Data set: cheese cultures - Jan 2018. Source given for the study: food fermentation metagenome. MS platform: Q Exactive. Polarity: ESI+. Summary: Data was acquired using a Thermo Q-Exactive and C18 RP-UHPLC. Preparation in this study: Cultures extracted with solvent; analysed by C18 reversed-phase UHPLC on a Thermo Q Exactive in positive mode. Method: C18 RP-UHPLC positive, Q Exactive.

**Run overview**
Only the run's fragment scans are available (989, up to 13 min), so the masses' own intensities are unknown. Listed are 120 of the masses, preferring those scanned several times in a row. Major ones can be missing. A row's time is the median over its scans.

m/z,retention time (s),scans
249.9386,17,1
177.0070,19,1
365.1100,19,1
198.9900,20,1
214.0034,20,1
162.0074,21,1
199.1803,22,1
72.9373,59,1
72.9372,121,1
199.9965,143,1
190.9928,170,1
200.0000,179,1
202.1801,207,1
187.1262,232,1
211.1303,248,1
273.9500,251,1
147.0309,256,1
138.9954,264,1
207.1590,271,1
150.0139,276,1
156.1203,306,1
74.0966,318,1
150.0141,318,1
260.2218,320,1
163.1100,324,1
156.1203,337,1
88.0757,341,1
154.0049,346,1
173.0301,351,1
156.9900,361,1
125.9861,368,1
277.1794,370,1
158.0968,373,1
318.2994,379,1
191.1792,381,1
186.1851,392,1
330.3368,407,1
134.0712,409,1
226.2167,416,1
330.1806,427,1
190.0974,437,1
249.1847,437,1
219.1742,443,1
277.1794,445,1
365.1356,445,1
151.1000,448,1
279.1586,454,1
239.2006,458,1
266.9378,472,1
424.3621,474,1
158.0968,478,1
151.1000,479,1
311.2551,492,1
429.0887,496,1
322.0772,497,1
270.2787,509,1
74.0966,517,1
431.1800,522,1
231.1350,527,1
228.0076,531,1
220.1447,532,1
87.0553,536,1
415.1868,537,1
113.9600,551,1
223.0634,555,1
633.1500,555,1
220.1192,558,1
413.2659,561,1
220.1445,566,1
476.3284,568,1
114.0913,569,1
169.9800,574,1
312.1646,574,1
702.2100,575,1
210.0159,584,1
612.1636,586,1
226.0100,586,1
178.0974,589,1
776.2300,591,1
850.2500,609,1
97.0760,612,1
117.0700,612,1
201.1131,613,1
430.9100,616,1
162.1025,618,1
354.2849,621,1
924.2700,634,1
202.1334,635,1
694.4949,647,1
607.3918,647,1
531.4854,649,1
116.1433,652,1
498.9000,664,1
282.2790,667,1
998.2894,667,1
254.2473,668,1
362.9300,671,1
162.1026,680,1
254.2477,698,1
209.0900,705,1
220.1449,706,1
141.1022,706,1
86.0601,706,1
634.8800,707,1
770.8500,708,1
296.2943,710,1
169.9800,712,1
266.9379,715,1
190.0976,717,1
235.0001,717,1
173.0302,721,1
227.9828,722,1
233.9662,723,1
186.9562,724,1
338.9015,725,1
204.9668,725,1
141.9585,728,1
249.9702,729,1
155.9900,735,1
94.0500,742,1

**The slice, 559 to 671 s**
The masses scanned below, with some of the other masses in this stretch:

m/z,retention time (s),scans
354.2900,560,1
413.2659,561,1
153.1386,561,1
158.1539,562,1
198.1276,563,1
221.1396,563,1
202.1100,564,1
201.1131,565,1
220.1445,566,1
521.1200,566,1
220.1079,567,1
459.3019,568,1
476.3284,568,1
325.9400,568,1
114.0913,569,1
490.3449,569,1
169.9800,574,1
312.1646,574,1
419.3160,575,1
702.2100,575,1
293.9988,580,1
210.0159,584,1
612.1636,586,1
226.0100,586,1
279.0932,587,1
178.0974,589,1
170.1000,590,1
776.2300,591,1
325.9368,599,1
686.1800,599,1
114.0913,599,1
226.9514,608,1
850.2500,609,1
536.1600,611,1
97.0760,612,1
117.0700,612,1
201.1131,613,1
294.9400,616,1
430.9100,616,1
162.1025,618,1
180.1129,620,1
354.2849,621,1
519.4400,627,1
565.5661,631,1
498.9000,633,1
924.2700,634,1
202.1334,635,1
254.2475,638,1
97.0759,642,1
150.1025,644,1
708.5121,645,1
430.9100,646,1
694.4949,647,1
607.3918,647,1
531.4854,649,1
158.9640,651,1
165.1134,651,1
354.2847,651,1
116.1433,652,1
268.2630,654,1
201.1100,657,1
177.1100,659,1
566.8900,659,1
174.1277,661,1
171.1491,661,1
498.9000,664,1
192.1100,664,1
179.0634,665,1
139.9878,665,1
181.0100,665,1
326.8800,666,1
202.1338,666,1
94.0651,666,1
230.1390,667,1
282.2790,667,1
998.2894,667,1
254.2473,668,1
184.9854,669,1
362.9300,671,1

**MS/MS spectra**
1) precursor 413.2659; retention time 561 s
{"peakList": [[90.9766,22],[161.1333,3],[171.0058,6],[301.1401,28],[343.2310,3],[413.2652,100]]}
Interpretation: Tentatively Dioctyl Phthalate, CCCCCCCCOC(=O)c1ccccc1C(=O)OCCCCCCCC or a related isomer (C24H38O4, [M+Na]+). Class: Benzene and substituted derivatives.
Peak assignments: 413.2652 = precursor; 301.1401 = C16H22NaO4+; 161.1333 = C12H17+
Candidates for C24H38O4 [M+Na]+, with the chance of each: 0.43 Dioctyl Phthalate, CCCCCCCCOC(=O)c1ccccc1C(=O)OCCCCCCCC; 0.07 Diisooctyl phthalate, CC(C)CCCCCOC(=O)c1ccccc1C(=O)OCCCCCC(C)C; 0.05 CCCCCCC(C)OC(=O)c1ccccc1C(=O)OC(C)CCCCCC; 0.45 other

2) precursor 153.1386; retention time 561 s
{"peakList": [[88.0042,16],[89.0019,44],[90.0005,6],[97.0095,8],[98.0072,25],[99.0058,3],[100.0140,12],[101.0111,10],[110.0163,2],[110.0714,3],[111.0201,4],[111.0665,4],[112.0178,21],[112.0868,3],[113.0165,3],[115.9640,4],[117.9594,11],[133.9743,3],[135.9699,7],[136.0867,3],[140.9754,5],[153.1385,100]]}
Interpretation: Ion formula probably C9H17N2+. Another ion of the same compound would help confirm this. Some main peaks are unassigned, so the spectrum may be mixed.

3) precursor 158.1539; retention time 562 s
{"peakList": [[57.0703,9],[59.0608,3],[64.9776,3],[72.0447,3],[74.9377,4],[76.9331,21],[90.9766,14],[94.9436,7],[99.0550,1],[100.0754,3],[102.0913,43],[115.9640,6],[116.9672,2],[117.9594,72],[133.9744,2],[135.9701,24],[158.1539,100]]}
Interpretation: Likely formula C9H19NO ([M+H]+, ion C9H20NO+).

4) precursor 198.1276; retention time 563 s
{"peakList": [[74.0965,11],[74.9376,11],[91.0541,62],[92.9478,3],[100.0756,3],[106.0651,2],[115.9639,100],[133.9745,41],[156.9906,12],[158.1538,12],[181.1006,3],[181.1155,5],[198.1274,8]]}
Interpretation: Composition C14H16N+; not identified further. Some main peaks are unassigned, so the spectrum may be mixed.

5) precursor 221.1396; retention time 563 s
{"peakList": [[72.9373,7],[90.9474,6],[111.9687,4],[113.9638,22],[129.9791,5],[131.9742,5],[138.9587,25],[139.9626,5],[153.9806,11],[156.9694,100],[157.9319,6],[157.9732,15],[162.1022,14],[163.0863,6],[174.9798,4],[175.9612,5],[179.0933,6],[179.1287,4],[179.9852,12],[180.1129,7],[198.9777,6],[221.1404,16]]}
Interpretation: Reads as inorganic or metal-containing ion.

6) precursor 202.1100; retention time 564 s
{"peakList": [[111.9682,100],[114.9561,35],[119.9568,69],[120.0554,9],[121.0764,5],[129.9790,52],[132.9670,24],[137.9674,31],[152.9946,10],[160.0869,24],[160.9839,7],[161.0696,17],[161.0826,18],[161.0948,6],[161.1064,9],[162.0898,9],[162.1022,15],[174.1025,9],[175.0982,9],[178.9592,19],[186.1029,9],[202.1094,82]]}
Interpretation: Ion formula probably C10H12N5+. This spectrum alone may not be enough to confirm it.

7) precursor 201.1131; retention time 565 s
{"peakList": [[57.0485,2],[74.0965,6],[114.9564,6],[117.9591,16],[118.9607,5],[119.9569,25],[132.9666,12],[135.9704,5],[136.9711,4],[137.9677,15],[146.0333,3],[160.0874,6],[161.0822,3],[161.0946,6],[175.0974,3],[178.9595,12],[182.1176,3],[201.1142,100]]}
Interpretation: Reads as inorganic or metal-containing ion. This scan alone may not settle the call.

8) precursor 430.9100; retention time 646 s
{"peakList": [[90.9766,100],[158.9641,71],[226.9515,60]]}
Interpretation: Reads as salt cluster ion.

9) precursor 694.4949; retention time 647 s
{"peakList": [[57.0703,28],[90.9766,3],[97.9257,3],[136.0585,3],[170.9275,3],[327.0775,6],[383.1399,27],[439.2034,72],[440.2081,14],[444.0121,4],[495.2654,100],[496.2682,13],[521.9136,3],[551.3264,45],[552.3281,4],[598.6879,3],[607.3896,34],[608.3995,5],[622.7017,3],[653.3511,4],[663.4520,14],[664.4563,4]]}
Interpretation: Losses from the precursor: CH5N to 663.4520.

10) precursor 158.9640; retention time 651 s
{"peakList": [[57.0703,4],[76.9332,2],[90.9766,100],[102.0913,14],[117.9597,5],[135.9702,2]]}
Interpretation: Reads as salt cluster ion.

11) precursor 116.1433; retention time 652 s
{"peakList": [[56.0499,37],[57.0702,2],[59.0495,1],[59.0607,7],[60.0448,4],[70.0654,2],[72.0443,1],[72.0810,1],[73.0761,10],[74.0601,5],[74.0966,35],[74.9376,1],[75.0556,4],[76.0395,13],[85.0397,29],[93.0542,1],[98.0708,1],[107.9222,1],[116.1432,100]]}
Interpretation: Likely formula C7H17N ([M+H]+, ion C7H18N+).

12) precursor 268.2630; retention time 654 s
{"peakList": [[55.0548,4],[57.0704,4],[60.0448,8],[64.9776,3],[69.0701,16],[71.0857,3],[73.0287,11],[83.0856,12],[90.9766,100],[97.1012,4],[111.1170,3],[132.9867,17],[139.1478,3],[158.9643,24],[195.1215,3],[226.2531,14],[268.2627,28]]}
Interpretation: Ion formula probably C17H34NO+. This spectrum alone may not be enough to confirm it. Some main peaks are unassigned, so the spectrum may be mixed.

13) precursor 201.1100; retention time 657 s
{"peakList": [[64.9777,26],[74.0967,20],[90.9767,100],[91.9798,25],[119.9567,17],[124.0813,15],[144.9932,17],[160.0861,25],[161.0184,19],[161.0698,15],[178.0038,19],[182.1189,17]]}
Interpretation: No annotation.

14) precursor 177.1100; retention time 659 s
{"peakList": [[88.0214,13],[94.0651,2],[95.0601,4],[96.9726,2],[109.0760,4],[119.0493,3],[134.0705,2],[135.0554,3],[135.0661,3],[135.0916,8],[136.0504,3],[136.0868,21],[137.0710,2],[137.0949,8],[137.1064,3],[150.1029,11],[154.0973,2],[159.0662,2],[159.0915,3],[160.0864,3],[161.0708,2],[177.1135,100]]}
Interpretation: Unassigned.

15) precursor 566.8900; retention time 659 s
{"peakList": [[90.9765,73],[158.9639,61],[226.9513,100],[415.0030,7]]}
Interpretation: Reads as salt cluster ion.

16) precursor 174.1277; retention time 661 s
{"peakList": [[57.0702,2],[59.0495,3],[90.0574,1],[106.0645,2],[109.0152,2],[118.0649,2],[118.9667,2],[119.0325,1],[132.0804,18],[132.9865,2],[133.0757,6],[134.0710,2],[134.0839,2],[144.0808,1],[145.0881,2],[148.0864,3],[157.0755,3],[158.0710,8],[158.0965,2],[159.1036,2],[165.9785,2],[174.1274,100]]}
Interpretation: Tentatively 2,2,4-Trimethyl-1,2-dihydroquinoline, CC1=CC(C)(C)Nc2ccccc21 (C12H15N, [M+H]+).
Peak assignments: 174.1274 = precursor; 159.1036 = C11H13N+•; 158.0965 = C11H12N+ loss of CH4; 145.0881 = C10H11N+•; 144.0808 = C10H10N+ loss of C2H6; 132.0804 = C9H10N+ loss of C3H6; 118.0649 = C8H8N+ loss of C4H8; 106.0645 = C7H8N+ loss of C5H8; 57.0702 = C4H9+
Candidates for C12H15N [M+H]+, with the chance of each: 0.60 2,2,4-Trimethyl-1,2-dihydroquinoline, CC1=CC(C)(C)Nc2ccccc21; 0.40 other

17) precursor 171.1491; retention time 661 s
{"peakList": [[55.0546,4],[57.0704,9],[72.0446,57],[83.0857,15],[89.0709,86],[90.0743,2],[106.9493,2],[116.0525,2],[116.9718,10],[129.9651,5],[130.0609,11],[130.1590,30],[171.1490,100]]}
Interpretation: Tentatively 3-Cyclohexyl-1,1-dimethylurea, CN(C)C(=O)NC1CCCCC1 (C9H18N2O, [M+H]+).
Peak assignments: 171.1490 = precursor; 89.0709 = C3H9N2O+ loss of C6H10; 83.0857 = C6H11+ loss of C3H8N2O; 72.0446 = C3H6NO+ loss of C6H13N; 57.0704 = C4H9+; 55.0546 = C4H7+
Candidates for C9H18N2O [M+H]+, with the chance of each: 0.54 3-Cyclohexyl-1,1-dimethylurea, CN(C)C(=O)NC1CCCCC1; 0.46 other

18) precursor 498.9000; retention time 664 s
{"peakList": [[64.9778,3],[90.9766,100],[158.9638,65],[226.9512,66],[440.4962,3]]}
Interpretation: Reads as salt cluster ion.

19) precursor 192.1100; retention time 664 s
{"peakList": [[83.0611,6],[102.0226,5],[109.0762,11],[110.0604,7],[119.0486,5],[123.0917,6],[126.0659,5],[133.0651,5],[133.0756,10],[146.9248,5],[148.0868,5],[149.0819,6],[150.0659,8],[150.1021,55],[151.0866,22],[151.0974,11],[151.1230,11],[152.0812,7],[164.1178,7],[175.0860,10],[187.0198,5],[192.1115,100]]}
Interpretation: Tentative formulas, best first: C8H15N3NaO+ 0.08.

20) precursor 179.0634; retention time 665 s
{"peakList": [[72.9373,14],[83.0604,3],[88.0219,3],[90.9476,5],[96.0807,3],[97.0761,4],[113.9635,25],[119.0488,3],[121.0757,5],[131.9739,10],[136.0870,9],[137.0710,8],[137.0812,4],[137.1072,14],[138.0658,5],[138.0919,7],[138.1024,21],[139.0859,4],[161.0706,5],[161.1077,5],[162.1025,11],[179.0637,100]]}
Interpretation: Reads as inorganic or metal-containing ion. This scan alone may not settle the call.

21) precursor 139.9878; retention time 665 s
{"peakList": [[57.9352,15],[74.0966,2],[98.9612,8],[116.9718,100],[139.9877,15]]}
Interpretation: Probably not a sample metabolite as such: nickel adduct ion, NiC4H6N2+.

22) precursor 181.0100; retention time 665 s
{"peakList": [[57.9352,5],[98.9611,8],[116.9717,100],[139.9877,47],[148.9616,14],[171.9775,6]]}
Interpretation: Reads as inorganic or metal-containing ion.

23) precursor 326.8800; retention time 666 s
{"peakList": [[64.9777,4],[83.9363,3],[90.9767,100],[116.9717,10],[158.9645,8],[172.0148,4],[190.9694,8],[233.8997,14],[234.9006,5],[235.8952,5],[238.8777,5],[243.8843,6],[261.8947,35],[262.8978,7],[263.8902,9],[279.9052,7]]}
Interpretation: Reads as inorganic or metal-containing ion.

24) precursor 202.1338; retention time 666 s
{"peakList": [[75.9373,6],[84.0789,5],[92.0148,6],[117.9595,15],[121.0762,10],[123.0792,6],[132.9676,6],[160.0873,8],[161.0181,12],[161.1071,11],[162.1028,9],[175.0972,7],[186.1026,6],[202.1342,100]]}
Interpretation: Composition C12H16N3+; not identified further. This scan alone may not settle the call.

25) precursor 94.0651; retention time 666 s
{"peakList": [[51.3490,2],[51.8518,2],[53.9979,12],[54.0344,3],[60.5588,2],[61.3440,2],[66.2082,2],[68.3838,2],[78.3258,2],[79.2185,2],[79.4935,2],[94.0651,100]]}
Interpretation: Likely formula C6H7N ([M+H]+, ion C6H8N+).

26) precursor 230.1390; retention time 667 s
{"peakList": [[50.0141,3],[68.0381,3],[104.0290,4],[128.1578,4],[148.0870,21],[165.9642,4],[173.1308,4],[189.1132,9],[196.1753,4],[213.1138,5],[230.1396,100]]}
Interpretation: Ion formula probably C12H16N5+. This scan alone may not settle the call.
Peak assignments: 230.1396 = precursor; 213.1138 = C12H13N4+ loss of NH3; 189.1132 = C10H13N4+ loss of C2H3N; 148.0870 = C8H10N3+ loss of C4H6N2; 50.0141 = C4H2+•

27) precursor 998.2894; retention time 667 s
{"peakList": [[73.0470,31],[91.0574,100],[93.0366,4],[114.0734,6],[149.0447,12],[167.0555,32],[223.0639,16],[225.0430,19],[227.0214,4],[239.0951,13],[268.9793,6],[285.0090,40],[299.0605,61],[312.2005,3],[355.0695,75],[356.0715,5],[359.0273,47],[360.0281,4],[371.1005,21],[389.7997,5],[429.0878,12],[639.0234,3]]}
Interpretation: Reads as siloxane background ion.

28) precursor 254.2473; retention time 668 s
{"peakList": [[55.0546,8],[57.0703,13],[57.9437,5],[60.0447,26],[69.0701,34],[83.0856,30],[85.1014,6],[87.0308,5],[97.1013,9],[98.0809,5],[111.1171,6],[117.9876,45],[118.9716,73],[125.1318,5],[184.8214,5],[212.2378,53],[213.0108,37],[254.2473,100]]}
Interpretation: Composition C16H32NO+; not identified further.
Peak assignments: 254.2473 = precursor; 212.2378 = C14H30N+ loss of C2H2O; 125.1318 = C9H17+; 111.1171 = C8H15+; 97.1013 = C7H13+; 85.1014 = C6H13+; 83.0856 = C6H11+; 69.0701 = C5H9+; 60.0447 = C2H6NO+; 57.0703 = C4H9+; 55.0546 = C4H7+
Candidates, with the chance of each: 0.24 N-(3-hydroxytetradecan-2-yl)acetamide, CCCCCCCCCCCC(O)C(C)NC(C)=O as [M+H-H2O]+; 0.15 N-[(Z)-tetradec-9-enyl]acetamide, CCCCC=CCCCCCCCCNC(C)=O as [M+H]+; 0.61 other

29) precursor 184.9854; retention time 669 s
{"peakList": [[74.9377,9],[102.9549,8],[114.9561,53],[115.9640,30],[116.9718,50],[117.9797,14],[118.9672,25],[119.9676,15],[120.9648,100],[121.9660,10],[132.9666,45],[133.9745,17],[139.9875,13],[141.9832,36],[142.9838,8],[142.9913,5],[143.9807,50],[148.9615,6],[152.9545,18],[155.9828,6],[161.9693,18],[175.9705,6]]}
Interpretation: Reads as inorganic or metal-containing ion.

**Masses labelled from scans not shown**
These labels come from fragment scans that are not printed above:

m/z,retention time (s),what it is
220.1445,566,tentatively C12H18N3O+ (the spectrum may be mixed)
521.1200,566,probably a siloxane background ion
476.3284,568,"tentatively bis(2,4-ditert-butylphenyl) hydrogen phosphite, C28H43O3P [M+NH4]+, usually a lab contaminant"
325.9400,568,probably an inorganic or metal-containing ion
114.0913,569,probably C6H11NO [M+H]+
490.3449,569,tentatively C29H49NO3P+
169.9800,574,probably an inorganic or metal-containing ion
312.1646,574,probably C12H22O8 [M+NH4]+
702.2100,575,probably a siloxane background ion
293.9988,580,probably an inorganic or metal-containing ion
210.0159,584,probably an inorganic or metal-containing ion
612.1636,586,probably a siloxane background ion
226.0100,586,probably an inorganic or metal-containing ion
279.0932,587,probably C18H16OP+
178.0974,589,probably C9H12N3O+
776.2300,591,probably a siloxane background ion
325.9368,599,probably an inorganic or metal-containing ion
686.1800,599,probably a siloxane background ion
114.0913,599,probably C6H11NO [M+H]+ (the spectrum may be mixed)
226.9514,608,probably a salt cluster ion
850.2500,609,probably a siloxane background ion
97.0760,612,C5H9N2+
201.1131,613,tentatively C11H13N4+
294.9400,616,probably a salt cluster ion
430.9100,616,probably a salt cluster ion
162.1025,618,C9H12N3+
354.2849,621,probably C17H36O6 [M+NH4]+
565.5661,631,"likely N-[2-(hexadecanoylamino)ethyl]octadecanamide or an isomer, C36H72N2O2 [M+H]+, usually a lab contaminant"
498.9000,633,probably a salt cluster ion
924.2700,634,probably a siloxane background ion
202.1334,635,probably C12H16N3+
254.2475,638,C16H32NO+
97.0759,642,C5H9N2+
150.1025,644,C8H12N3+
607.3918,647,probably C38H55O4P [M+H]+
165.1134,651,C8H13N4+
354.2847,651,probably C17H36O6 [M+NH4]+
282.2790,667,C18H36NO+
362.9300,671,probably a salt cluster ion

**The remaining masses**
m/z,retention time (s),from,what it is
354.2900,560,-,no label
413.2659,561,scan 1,"tentatively Dioctyl Phthalate or an isomer, C24H38O4 [M+Na]+, usually a lab contaminant"
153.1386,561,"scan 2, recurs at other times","tentatively C9H17N2+ (the spectrum may be mixed) (perhaps background, or a peak's tail)"
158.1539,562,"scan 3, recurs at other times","probably C9H19NO [M+H]+ (perhaps background, or a peak's tail)"
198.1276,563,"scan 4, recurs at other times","probably C14H16N+ (the spectrum may be mixed) (perhaps background, or a peak's tail)"
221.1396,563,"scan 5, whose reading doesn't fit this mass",no label
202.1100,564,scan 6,tentatively C10H12N5+
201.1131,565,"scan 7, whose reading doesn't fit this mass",no label
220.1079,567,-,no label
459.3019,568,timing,"probably [M+H]+ of the molecule that gives 476.3284 (C28H43O3P), usually a lab contaminant"
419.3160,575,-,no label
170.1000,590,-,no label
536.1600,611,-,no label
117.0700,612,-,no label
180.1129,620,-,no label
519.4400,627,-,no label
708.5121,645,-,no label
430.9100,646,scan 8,probably a salt cluster ion
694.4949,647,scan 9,no label
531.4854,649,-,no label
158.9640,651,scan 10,probably a salt cluster ion
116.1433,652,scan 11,probably C7H17N [M+H]+
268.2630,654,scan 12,tentatively C17H34NO+ (the spectrum may be mixed)
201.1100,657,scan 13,no label
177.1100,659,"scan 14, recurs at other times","no label (perhaps background, or a peak's tail)"
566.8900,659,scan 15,probably a salt cluster ion
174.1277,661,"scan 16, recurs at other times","tentatively 2,2,4-Trimethyl-1,2-dihydroquinoline, C12H15N [M+H]+, usually a lab contaminant (perhaps background, or a peak's tail)"
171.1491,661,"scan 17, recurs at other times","tentatively 3-Cyclohexyl-1,1-dimethylurea, C9H18N2O [M+H]+ (perhaps background, or a peak's tail)"
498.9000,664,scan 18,probably a salt cluster ion
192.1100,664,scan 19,no label
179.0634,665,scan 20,probably an inorganic or metal-containing ion
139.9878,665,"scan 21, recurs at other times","probably a nickel adduct ion (perhaps background, or a peak's tail)"
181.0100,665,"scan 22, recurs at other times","probably an inorganic or metal-containing ion (perhaps background, or a peak's tail)"
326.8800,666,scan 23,probably an inorganic or metal-containing ion
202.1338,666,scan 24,probably C12H16N3+
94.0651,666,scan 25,probably C6H7N [M+H]+
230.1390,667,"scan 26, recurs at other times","tentatively C12H16N5+ (perhaps background, or a peak's tail)"
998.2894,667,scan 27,probably a siloxane background ion
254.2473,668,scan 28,C16H32NO+
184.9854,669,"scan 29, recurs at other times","probably an inorganic or metal-containing ion (perhaps background, or a peak's tail)"

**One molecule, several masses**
- At 568 s, 2 masses probably come from one molecule, tentatively bis(2,4-ditert-butylphenyl) hydrogen phosphite (C28H43O3P), usually a lab contaminant: 476.3284 [M+NH4]+ and 459.3019 [M+H]+.